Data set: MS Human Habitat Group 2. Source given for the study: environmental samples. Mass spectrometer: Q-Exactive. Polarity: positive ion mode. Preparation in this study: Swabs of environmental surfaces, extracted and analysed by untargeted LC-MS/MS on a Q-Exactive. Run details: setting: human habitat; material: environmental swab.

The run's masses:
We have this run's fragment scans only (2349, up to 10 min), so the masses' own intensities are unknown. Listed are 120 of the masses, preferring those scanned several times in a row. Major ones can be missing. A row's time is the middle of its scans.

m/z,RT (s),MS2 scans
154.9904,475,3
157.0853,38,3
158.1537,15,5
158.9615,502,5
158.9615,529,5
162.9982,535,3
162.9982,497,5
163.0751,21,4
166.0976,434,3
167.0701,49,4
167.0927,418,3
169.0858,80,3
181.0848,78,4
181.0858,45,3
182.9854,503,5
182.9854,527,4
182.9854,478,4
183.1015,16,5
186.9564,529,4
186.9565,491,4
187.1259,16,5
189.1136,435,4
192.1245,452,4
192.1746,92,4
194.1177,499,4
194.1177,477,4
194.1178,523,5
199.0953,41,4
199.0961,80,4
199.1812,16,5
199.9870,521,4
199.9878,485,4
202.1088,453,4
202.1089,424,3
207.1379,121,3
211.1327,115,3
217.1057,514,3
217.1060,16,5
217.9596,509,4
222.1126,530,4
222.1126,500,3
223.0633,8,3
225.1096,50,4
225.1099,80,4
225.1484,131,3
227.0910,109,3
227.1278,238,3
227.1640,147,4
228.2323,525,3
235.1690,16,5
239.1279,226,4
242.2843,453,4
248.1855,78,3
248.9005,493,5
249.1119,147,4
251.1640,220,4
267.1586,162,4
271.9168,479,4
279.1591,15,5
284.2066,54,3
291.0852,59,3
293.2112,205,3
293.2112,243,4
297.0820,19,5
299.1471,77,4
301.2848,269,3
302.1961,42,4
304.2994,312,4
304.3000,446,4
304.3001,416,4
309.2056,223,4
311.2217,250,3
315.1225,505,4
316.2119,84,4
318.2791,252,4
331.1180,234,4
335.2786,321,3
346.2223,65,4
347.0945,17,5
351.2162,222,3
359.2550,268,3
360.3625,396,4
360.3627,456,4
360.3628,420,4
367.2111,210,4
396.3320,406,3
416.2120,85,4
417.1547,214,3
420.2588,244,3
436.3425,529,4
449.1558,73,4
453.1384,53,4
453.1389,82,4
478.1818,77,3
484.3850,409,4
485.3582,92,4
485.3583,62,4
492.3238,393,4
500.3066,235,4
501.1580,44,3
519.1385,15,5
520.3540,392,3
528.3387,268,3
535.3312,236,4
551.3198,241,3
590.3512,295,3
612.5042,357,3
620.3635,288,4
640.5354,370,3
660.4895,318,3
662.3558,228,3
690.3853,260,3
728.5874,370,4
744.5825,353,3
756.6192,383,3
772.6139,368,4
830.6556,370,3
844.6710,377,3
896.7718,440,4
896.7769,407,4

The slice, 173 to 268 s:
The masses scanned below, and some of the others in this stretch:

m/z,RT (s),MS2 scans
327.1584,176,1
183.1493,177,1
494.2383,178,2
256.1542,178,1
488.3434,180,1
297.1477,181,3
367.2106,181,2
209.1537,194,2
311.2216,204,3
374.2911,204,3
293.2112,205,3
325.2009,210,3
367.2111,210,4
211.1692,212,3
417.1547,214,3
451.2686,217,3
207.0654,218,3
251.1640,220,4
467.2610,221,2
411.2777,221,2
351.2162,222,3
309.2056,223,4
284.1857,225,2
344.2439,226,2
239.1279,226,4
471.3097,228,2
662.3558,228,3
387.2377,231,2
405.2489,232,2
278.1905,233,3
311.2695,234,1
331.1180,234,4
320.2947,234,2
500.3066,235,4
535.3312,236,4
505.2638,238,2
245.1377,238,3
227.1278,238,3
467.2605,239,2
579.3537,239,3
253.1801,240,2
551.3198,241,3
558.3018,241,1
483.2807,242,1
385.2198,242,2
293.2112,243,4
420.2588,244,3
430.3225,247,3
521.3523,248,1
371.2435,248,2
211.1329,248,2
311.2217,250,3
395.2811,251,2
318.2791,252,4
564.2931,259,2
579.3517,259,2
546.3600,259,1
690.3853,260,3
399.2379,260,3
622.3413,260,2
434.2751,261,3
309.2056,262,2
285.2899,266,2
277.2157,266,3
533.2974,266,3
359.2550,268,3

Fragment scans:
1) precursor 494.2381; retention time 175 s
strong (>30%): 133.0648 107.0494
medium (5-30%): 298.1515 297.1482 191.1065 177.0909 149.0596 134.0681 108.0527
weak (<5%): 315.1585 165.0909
C25H32O9, seen as [M+NH4]+. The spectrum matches 1,7-bis(4-hydroxyphenyl)-5-[(2R,3R,4S,5S,6R)-3,4,5-trihydroxy-6-(hydroxymethyl)oxan-2-yl]oxyheptan-3-one, O=C(CCc1ccc(O)cc1)CC(CCc1ccc(O)cc1)OC1OC(CO)C(O)C(O)C1O (MSI level 2). Isomers are not excluded.
Peak assignments: 107.0494 C7H7O+ | 133.0648 C9H9O+ | 149.0596 C9H9O2+ | 165.0909 C10H13O2+ | 177.0909 C11H13O2+ | 191.1065 C12H15O2+ | 297.1482 C19H21O3+ | 315.1585 C19H23O4+

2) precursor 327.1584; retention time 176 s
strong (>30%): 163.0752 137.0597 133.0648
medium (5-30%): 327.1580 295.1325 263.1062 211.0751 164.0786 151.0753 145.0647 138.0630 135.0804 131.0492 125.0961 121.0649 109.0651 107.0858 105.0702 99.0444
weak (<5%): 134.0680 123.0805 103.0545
Ion formula C20H23O4+; adduct and structure open.
Peak assignments: 99.0444 C5H7O2+ | 103.0545 C8H7+ | 105.0702 C8H9+ | 107.0858 C8H11+ | 109.0651 C7H9O+ | 121.0649 C8H9O+ | 123.0805 C8H11O+ | 125.0961 C8H13O+ | 131.0492 C9H7O+ | 133.0648 C9H9O+ | 135.0804 C9H11O+ | 137.0597 C8H9O2+ | 145.0647 C10H9O+ | 151.0753 C9H11O2+ | 163.0752 C10H11O2+ | 211.0751 C14H11O2+ | 263.1062 C18H15O2+ | 295.1325 C19H19O3+ | 327.1580 C20H23O4+ (precursor)

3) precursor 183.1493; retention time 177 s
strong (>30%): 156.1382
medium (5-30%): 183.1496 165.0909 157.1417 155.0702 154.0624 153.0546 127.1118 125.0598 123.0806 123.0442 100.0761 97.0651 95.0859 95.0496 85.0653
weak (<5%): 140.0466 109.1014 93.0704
C10H19N2O+; most likely C10H18N2O as [M+H]+. No structure assigned.
Peak assignments: 85.0653 C5H9O+ | 93.0704 C7H9+ | 95.0496 C6H7O+ | 95.0859 C7H11+ | 97.0651 C6H9O+ | 100.0761 C5H10NO+ | 109.1014 C8H13+ | 123.0806 C8H11O+ | 127.1118 C8H15O+ | 156.1382 C9H18NO+ | 183.1496 C10H19N2O+ (precursor)

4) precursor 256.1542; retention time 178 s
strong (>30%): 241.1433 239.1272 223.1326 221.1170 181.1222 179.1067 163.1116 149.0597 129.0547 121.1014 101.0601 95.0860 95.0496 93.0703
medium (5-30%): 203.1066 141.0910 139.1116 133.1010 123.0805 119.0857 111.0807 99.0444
Ion formula C13H22NO4+; adduct and structure open.
Peak assignments: 93.0703 C7H9+ | 95.0496 C6H7O+ | 95.0860 C7H11+ | 99.0444 C5H7O2+ | 101.0601 C5H9O2+ | 111.0807 C7H11O+ | 119.0857 C9H11+ | 121.1014 C9H13+ | 123.0805 C8H11O+ | 129.0547 C6H9O3+ | 139.1116 C9H15O+ | 141.0910 C8H13O2+ | 163.1116 C11H15O+ | 179.1067 C11H15O2+ | 181.1222 C11H17O2+ | 203.1066 C13H15O2+ | 221.1170 C13H17O3+ | 239.1272 C13H19O4+

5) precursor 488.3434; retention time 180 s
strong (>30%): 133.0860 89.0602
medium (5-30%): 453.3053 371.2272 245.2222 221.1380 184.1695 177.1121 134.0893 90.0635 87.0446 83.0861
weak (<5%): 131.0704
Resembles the [M+NH4]+ spectrum of undecaethylene glycol (OCCOCCOCCOCCOCCOCCOCCOCCOCCOCCOCCO, m/z 520.3328); the precursor differs by -O2. Formula C22H46O10, [M+NH4]+. Most simply two oxygens fewer, position undetermined. The link is tentative.
Peak assignments: 87.0446 C4H7O2+ | 89.0602 C4H9O2+ | 131.0704 C6H11O3+ | 177.1121 C8H17O4+ | 221.1380 C10H21O5+

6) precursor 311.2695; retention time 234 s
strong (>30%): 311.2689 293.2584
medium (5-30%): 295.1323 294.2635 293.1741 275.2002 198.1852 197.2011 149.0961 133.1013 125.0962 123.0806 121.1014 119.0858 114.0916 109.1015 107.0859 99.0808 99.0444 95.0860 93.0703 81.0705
C18H35N2O2+; most likely C18H34N2O2 as [M+H]+. No structure assigned.
Chance of each structure for C18H34N2O2 [M+H]+: 1,8-diazacycloicosane-2,9-dione, O=C1CCCCCCCCCCCNC(=O)CCCCCN1: 0.32 | not listed: 0.68
Peak assignments: 81.0705 C6H9+ | 93.0703 C7H9+ | 95.0860 C7H11+ | 99.0444 C5H7O2+ | 99.0808 C6H11O+ | 107.0859 C8H11+ | 109.1015 C8H13+ | 114.0916 C6H12NO+ | 119.0858 C9H11+ | 121.1014 C9H13+ | 123.0806 C8H11O+ | 125.0962 C8H13O+ | 149.0961 C10H13O+ | 197.2011 C12H25N2+ | 198.1852 C12H24NO+ | 293.2584 C18H33N2O+ | 311.2689 C18H35N2O2+ (precursor)

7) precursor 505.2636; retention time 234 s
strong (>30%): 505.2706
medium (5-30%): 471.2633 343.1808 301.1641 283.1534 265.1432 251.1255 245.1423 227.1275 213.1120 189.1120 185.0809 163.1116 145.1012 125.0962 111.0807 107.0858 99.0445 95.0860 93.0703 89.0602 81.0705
Best ion formula, uncertain: C24H41O11+. Another ion of the same compound would help confirm this.
Peak assignments: 81.0705 C6H9+ | 89.0602 C4H9O2+ | 93.0703 C7H9+ | 95.0860 C7H11+ | 99.0445 C5H7O2+ | 107.0858 C8H11+ | 111.0807 C7H11O+ | 125.0962 C8H13O+ | 145.1012 C11H13+ | 163.1116 C11H15O+ | 185.0809 C9H13O4+ | 189.1120 C9H17O4+ | 213.1120 C11H17O4+ | 227.1275 C12H19O4+ | 265.1432 C15H21O4+ | 283.1534 C15H23O5+ | 301.1641 C15H25O6+ | 505.2706 C24H41O11+ (precursor)

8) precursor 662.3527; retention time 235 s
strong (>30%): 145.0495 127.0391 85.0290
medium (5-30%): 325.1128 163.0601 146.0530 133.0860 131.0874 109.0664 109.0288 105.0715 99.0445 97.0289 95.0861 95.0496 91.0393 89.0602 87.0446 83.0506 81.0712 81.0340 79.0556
Fragments with one fitting formula: 127.0391 C6H7O3+, 109.0288 C6H5O2+, 99.0445 C5H7O2+, 97.0289 C5H5O2+, 95.0861 C7H11+, 95.0496 C6H7O+, 91.0393 C3H7O3+, 89.0602 C4H9O2+, 87.0446 C4H7O2+, 85.0290 C4H5O2+, 81.0340 C5H5O+.

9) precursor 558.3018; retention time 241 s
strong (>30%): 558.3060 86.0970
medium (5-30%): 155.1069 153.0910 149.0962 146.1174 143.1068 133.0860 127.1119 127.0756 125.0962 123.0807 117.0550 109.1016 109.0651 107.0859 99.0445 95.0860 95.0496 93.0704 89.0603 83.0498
Formula candidates: C26H44N3O10+, score 0.36. Fragments with one fitting formula: 155.1069 C9H15O2+, 149.0962 C10H13O+, 143.1068 C8H15O2+, 127.1119 C8H15O+, 127.0756 C7H11O2+, 125.0962 C8H13O+, 123.0807 C8H11O+, 117.0550 C5H9O3+, 109.1016 C8H13+, 109.0651 C7H9O+, 107.0859 C8H11+, 99.0445 C5H7O2+, 95.0860 C7H11+, 95.0496 C6H7O+, 93.0704 C7H9+, 89.0603 C4H9O2+, 86.0970 C5H12N+, 83.0498 C5H7O+.

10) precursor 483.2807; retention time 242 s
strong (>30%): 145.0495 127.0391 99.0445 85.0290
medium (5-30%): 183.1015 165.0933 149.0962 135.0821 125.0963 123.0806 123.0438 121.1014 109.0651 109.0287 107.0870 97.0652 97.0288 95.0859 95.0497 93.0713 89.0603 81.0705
Best ion formula, uncertain: C22H43O11+. Another ion of the same compound would help confirm this.
Peak assignments: 81.0705 C6H9+ | 85.0290 C4H5O2+ | 89.0603 C4H9O2+ | 95.0497 C6H7O+ | 95.0859 C7H11+ | 97.0288 C5H5O2+ | 97.0652 C6H9O+ | 99.0445 C5H7O2+ | 109.0287 C6H5O2+ | 109.0651 C7H9O+ | 121.1014 C9H13+ | 123.0438 C7H7O2+ | 123.0806 C8H11O+ | 125.0963 C8H13O+ | 127.0391 C6H7O3+ | 145.0495 C6H9O4+ | 149.0962 C10H13O+ | 183.1015 C10H15O3+

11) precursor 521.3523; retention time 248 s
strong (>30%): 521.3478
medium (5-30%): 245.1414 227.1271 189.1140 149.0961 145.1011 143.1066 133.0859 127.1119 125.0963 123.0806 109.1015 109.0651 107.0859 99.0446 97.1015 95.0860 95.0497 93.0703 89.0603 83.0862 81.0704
Fragments with one fitting formula: 145.1011 C11H13+, 127.1119 C8H15O+, 125.0963 C8H13O+, 123.0806 C8H11O+, 109.1015 C8H13+, 109.0651 C7H9O+, 107.0859 C8H11+, 99.0446 C5H7O2+, 97.1015 C7H13+, 95.0860 C7H11+, 95.0497 C6H7O+, 93.0703 C7H9+, 89.0603 C4H9O2+, 83.0862 C6H11+, 81.0704 C6H9+.

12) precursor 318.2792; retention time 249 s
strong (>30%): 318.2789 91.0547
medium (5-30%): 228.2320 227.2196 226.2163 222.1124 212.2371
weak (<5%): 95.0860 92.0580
C21H36NO+; most likely C21H36NO as [M]+. No structure assigned. Likely class: Benzene and substituted derivatives.
Chance of each structure for C21H36NO [M]+: CC(=O)CCCCCCCCCC[N+](C)(C)Cc1ccccc1 (in silico): 0.20 | benzyl-dodecanoyl-dimethylazanium, CCCCCCCCCCCC(=O)[N+](C)(C)Cc1ccccc1: 0.03 | not listed: 0.77
Peak assignments: 91.0547 C7H7+ | 95.0860 C7H11+ | 212.2371 C14H30N+ | 226.2163 C14H28NO+ | 228.2320 C14H30NO+ | 318.2789 C21H36NO+ (precursor)

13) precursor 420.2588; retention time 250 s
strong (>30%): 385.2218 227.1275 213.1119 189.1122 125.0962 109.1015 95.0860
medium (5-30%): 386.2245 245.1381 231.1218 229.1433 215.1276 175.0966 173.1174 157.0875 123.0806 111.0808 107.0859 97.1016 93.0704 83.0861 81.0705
Best ion formula, uncertain: C20H38NO8+.
Peak assignments: 81.0705 C6H9+ | 83.0861 C6H11+ | 93.0704 C7H9+ | 95.0860 C7H11+ | 97.1016 C7H13+ | 107.0859 C8H11+ | 109.1015 C8H13+ | 111.0808 C7H11O+ | 123.0806 C8H11O+ | 125.0962 C8H13O+ | 173.1174 C9H17O3+ | 175.0966 C8H15O4+ | 189.1122 C9H17O4+ | 213.1119 C11H17O4+ | 215.1276 C11H19O4+ | 227.1275 C12H19O4+ | 229.1433 C12H21O4+ | 245.1381 C12H21O5+ | 385.2218 C20H33O7+

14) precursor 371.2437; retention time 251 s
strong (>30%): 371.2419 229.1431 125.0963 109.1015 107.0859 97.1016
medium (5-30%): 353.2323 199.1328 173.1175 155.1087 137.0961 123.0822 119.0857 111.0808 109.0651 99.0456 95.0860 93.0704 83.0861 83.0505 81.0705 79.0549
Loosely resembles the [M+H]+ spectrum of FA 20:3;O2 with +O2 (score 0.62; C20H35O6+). Formula candidates: C20H35O6+, score 0.84. Top candidate: [M+H]+ of C20H34O6. Under C20H35O6+: fragment formulas: 353.2323 C20H33O5+, 229.1431 C12H21O4+, 199.1328 C11H19O3+, 173.1175 C9H17O3+, 137.0961 C9H13O+, 125.0963 C8H13O+, 119.0857 C9H11+, 111.0808 C7H11O+, 109.1015 C8H13+, 109.0651 C7H9O+, 107.0859 C8H11+, 97.1016 C7H13+, 95.0860 C7H11+, 93.0704 C7H9+, 83.0861 C6H11+, 81.0705 C6H9+, 79.0549 C6H7+.

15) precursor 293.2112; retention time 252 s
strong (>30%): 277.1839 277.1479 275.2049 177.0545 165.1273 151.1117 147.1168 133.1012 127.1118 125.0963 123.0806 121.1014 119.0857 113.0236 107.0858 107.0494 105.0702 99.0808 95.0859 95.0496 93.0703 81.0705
Fragments with one fitting formula: 147.1168 C11H15+, 125.0963 C8H13O+, 123.0806 C8H11O+, 121.1014 C9H13+, 119.0857 C9H11+, 113.0236 C5H5O3+, 107.0858 C8H11+, 107.0494 C7H7O+, 105.0702 C8H9+, 99.0808 C6H11O+, 95.0859 C7H11+, 95.0496 C6H7O+, 93.0703 C7H9+, 81.0705 C6H9+.

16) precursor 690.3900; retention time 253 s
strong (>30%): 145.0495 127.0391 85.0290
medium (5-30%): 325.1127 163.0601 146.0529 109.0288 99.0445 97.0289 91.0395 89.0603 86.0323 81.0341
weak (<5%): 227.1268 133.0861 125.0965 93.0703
Tentatively CCCCCCCCCCCCOC1OC(CO)C(OC2OC(CO)C(OC3OC(CO)C(O)C(O)C3O)C(O)C2O)C(O)C1O or a related isomer (C30H56O16, [M+NH4]+).
Chance of each structure for C30H56O16 [M+NH4]+: CCCCCCCCCCCCOC1OC(CO)C(OC2OC(CO)C(OC3OC(CO)C(O)C(O)C3O)C(O)C2O)C(O)C1O: 0.20 | CCCCCCCCCCCCOC1OC(CO)C(O)C(OC2OC(CO)C(O)C(OC3OC(CO)C(O)C(O)C3O)C2O)C1O: 0.06 | not listed: 0.74
Peak assignments: 81.0341 C5H5O+ | 85.0290 C4H5O2+ | 89.0603 C4H9O2+ | 91.0395 C3H7O3+ | 93.0703 C7H9+ | 97.0289 C5H5O2+ | 99.0445 C5H7O2+ | 109.0288 C6H5O2+ | 125.0965 C8H13O+ | 127.0391 C6H7O3+ | 145.0495 C6H9O4+ | 163.0601 C6H11O5+ | 325.1127 C12H21O10+

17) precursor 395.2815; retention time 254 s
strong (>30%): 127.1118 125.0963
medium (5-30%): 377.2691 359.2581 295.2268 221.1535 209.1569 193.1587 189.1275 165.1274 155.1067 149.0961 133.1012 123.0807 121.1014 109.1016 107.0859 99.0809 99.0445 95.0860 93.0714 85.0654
Formula candidates: C20H43O5S+, score 0.08. Fragments with one fitting formula: 127.1118 C8H15O+, 125.0963 C8H13O+, 123.0807 C8H11O+, 121.1014 C9H13+, 109.1016 C8H13+, 107.0859 C8H11+, 99.0809 C6H11O+, 99.0445 C5H7O2+, 95.0860 C7H11+, 85.0654 C5H9O+.

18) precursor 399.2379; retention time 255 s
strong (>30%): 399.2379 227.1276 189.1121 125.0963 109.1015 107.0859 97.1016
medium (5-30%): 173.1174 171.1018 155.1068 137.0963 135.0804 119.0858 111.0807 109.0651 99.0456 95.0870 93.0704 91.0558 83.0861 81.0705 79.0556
C21H35O7+; most likely C21H34O7 as [M+H]+. No structure assigned.
Peak assignments: 81.0705 C6H9+ | 83.0861 C6H11+ | 93.0704 C7H9+ | 97.1016 C7H13+ | 107.0859 C8H11+ | 109.0651 C7H9O+ | 109.1015 C8H13+ | 111.0807 C7H11O+ | 119.0858 C9H11+ | 125.0963 C8H13O+ | 135.0804 C9H11O+ | 137.0963 C9H13O+ | 155.1068 C9H15O2+ | 171.1018 C9H15O3+ | 173.1174 C9H17O3+ | 189.1121 C9H17O4+ | 227.1276 C12H19O4+ | 399.2379 C21H35O7+ (precursor)

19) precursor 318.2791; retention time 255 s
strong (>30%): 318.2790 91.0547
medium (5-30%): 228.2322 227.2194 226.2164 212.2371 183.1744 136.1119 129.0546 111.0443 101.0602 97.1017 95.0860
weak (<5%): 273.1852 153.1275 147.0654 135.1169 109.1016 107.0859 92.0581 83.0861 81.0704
C21H36NO+; most likely C21H36NO as [M]+. No structure assigned.
Peak assignments: 81.0704 C6H9+ | 83.0861 C6H11+ | 91.0547 C7H7+ | 95.0860 C7H11+ | 97.1017 C7H13+ | 107.0859 C8H11+ | 109.1016 C8H13+ | 135.1169 C10H15+ | 136.1119 C9H14N+ | 153.1275 C10H17O+ | 183.1744 C12H23O+ | 212.2371 C14H30N+ | 226.2164 C14H28NO+ | 228.2322 C14H30NO+ | 318.2790 C21H36NO+ (precursor)

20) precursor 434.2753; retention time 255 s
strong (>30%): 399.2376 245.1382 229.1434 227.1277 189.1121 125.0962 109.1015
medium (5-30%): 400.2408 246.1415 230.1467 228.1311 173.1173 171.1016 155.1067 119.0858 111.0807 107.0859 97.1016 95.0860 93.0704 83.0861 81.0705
C21H40NO8+; most likely C21H36O8 as [M+NH4]+. No structure assigned.
Peak assignments: 81.0705 C6H9+ | 83.0861 C6H11+ | 93.0704 C7H9+ | 95.0860 C7H11+ | 97.1016 C7H13+ | 107.0859 C8H11+ | 109.1015 C8H13+ | 111.0807 C7H11O+ | 119.0858 C9H11+ | 125.0962 C8H13O+ | 155.1067 C9H15O2+ | 171.1016 C9H15O3+ | 173.1173 C9H17O3+ | 189.1121 C9H17O4+ | 227.1277 C12H19O4+ | 229.1434 C12H21O4+ | 245.1382 C12H21O5+ | 399.2376 C21H35O7+

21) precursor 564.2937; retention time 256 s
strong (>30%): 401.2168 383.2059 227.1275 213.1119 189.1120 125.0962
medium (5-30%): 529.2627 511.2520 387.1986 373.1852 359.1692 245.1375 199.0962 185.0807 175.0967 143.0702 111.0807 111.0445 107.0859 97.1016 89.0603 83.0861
Fragments with one fitting formula: 125.0962 C8H13O+, 111.0807 C7H11O+, 111.0445 C6H7O2+, 107.0859 C8H11+, 97.1016 C7H13+, 89.0603 C4H9O2+, 83.0861 C6H11+.

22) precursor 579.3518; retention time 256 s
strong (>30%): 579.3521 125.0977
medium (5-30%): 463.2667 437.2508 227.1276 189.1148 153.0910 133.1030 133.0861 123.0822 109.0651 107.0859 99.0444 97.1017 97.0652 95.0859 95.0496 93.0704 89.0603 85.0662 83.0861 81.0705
Best ion formula, uncertain: C30H52NaO9+. Another ion of the same compound would help confirm this.
Peak assignments: 81.0705 C6H9+ | 83.0861 C6H11+ | 89.0603 C4H9O2+ | 93.0704 C7H9+ | 95.0496 C6H7O+ | 95.0859 C7H11+ | 97.0652 C6H9O+ | 97.1017 C7H13+ | 99.0444 C5H7O2+ | 107.0859 C8H11+ | 109.0651 C7H9O+ | 153.0910 C9H13O2+ | 227.1276 C12H19O4+ | 437.2508 C22H38NaO7+ | 463.2667 C24H40NaO7+ | 579.3521 C30H52NaO9+ (precursor)

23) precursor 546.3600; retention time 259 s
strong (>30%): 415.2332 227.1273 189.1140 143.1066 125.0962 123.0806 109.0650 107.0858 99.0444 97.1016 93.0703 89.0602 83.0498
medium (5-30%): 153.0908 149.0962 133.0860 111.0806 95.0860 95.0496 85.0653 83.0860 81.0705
Best ion formula, uncertain: C28H52NO9+. Likely class: Fatty Acyls.
Chance of each structure for C28H48O9 [M+NH4]+: CC(=CC(=O)OCCCCCCCCCCC(=O)O)CC1OCC(CC2OC2C(C)C(C)O)C(O)C1O: 0.38 | not listed: 0.62
Peak assignments: 81.0705 C6H9+ | 83.0498 C5H7O+ | 83.0860 C6H11+ | 85.0653 C5H9O+ | 89.0602 C4H9O2+ | 93.0703 C7H9+ | 95.0496 C6H7O+ | 95.0860 C7H11+ | 97.1016 C7H13+ | 99.0444 C5H7O2+ | 107.0858 C8H11+ | 109.0650 C7H9O+ | 111.0806 C7H11O+ | 123.0806 C8H11O+ | 125.0962 C8H13O+ | 143.1066 C8H15O2+ | 149.0962 C10H13O+ | 153.0908 C9H13O2+ | 227.1273 C12H19O4+ | 415.2332 C21H35O8+

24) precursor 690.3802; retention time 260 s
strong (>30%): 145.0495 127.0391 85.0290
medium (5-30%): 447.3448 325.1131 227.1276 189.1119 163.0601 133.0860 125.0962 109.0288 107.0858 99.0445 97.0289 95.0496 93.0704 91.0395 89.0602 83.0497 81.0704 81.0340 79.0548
Formula candidates: C44H52NO6+, score 0.20. Fragments with one fitting formula: 127.0391 C6H7O3+, 125.0962 C8H13O+, 109.0288 C6H5O2+, 107.0858 C8H11+, 99.0445 C5H7O2+, 97.0289 C5H5O2+, 95.0496 C6H7O+, 93.0704 C7H9+, 91.0395 C3H7O3+, 89.0602 C4H9O2+, 85.0290 C4H5O2+, 83.0497 C5H7O+, 81.0704 C6H9+, 81.0340 C5H5O+, 79.0548 C6H7+.

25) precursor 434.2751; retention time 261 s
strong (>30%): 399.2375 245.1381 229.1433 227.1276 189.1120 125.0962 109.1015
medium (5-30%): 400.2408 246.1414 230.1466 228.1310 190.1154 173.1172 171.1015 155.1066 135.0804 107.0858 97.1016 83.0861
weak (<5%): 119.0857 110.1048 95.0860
C21H40NO8+; most likely C21H36O8 as [M+NH4]+. No structure assigned.
Peak assignments: 83.0861 C6H11+ | 95.0860 C7H11+ | 97.1016 C7H13+ | 107.0858 C8H11+ | 109.1015 C8H13+ | 119.0857 C9H11+ | 125.0962 C8H13O+ | 135.0804 C9H11O+ | 155.1066 C9H15O2+ | 171.1015 C9H15O3+ | 173.1172 C9H17O3+ | 189.1120 C9H17O4+ | 227.1276 C12H19O4+ | 229.1433 C12H21O4+ | 245.1381 C12H21O5+ | 399.2375 C21H35O7+

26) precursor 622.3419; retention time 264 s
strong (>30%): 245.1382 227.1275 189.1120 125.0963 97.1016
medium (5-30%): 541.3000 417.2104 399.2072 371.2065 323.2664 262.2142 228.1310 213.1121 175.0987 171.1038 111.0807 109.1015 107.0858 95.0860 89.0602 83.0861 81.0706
Fragments with one fitting formula: 125.0963 C8H13O+, 111.0807 C7H11O+, 109.1015 C8H13+, 107.0858 C8H11+, 97.1016 C7H13+, 95.0860 C7H11+, 89.0602 C4H9O2+, 83.0861 C6H11+, 81.0706 C6H9+.

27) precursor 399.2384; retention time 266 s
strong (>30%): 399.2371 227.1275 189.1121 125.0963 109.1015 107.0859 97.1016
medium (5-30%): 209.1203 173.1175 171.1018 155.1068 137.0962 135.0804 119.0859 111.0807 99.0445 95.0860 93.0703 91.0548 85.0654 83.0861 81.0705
Comes out with scan 20, and the two masses fit one molecule, C21H36O8, as [M+NH4]+ there and [M+H-H2O]+ here. That would make the ion C21H35O7+.
Peak assignments: 81.0705 C6H9+ | 83.0861 C6H11+ | 85.0654 C5H9O+ | 91.0548 C7H7+ | 93.0703 C7H9+ | 95.0860 C7H11+ | 97.1016 C7H13+ | 99.0445 C5H7O2+ | 107.0859 C8H11+ | 109.1015 C8H13+ | 111.0807 C7H11O+ | 119.0859 C9H11+ | 125.0963 C8H13O+ | 135.0804 C9H11O+ | 137.0962 C9H13O+ | 155.1068 C9H15O2+ | 171.1018 C9H15O3+ | 173.1175 C9H17O3+ | 189.1121 C9H17O4+ | 227.1275 C12H19O4+ | 399.2371 C21H35O7+ (precursor)

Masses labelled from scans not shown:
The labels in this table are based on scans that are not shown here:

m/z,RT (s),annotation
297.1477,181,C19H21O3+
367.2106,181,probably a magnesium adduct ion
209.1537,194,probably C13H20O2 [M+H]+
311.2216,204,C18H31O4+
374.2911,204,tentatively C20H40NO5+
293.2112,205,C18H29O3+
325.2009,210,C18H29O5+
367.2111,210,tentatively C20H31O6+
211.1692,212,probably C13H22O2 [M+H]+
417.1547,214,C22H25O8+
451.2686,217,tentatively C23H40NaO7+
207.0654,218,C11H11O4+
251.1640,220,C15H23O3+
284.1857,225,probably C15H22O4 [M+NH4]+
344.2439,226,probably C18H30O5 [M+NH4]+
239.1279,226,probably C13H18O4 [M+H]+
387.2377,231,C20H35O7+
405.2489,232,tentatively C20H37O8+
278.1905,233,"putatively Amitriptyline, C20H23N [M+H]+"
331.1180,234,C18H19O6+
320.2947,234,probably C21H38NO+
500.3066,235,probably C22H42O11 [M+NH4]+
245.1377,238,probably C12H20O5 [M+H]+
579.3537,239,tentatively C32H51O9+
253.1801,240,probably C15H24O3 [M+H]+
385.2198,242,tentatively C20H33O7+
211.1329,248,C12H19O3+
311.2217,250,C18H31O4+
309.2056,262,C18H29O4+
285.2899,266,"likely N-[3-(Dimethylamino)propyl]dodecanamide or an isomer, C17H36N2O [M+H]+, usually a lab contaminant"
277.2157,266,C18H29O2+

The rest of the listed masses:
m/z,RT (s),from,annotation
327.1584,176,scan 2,C20H23O4+
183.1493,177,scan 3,probably C10H18N2O [M+H]+
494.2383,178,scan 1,"putatively 1,7-bis(4-hydroxyphenyl)-5-[(2R,3R,4S,5S,6R)-3,4,5-trihydroxy-6-(hydroxymethyl)oxan-2-yl]oxyheptan-3-one or an isomer, C25H32O9 [M+NH4]+"
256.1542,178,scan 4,C13H22NO4+
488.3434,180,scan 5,"probably C22H46O10 [M+NH4]+, in a PEG-type series, so probably a contaminant"
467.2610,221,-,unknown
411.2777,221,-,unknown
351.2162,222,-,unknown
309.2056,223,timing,probably [M+H-H2O]+ of the molecule that gives 344.2439 (C18H30O5)
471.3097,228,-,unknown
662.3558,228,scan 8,unknown
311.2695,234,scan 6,probably C18H34N2O2 [M+H]+
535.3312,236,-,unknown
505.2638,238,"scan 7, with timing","tentatively C24H41O11+, though it may just be [M+Na]+ of the molecule that gives 500.3066 (C22H42O11)"
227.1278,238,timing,probably [M+H-H2O]+ of the molecule that gives 245.1377 (C12H20O5)
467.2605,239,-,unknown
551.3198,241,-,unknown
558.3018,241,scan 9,unknown
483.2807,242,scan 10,tentatively C22H43O11+
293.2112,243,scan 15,unknown
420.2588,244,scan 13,tentatively C20H38NO8+
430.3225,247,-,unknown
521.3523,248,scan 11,unknown
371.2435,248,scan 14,unknown
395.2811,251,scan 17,unknown
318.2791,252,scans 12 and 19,probably C21H36NO [M]+
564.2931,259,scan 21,unknown
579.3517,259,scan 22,tentatively C30H52NaO9+
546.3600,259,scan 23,tentatively C28H52NO9+
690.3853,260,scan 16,"tentatively CCCCCCCCCCCCOC1OC(CO)C(OC2OC(CO)C(OC3OC(CO)C(O)C(O)C3O)C(O)C2O)C(O)C1O or an isomer, C30H56O16 [M+NH4]+, usually a lab contaminant"
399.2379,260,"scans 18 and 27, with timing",probably [M+H-H2O]+ of the molecule that gives 434.2751 (C21H36O8)
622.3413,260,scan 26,unknown
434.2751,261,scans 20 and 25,probably C21H36O8 [M+NH4]+
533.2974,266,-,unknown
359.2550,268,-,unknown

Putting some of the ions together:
- At 226 s, 2 masses probably come from one molecule, C18H30O5: 344.2439 [M+NH4]+ and 309.2056 [M+H-H2O]+.
- At 238 s, 2 masses probably come from one molecule, C12H20O5: 245.1377 [M+H]+ and 227.1278 [M+H-H2O]+.
- At 261 s, 2 masses probably come from one molecule, C21H36O8: 434.2751 [M+NH4]+ and 399.2379 [M+H-H2O]+.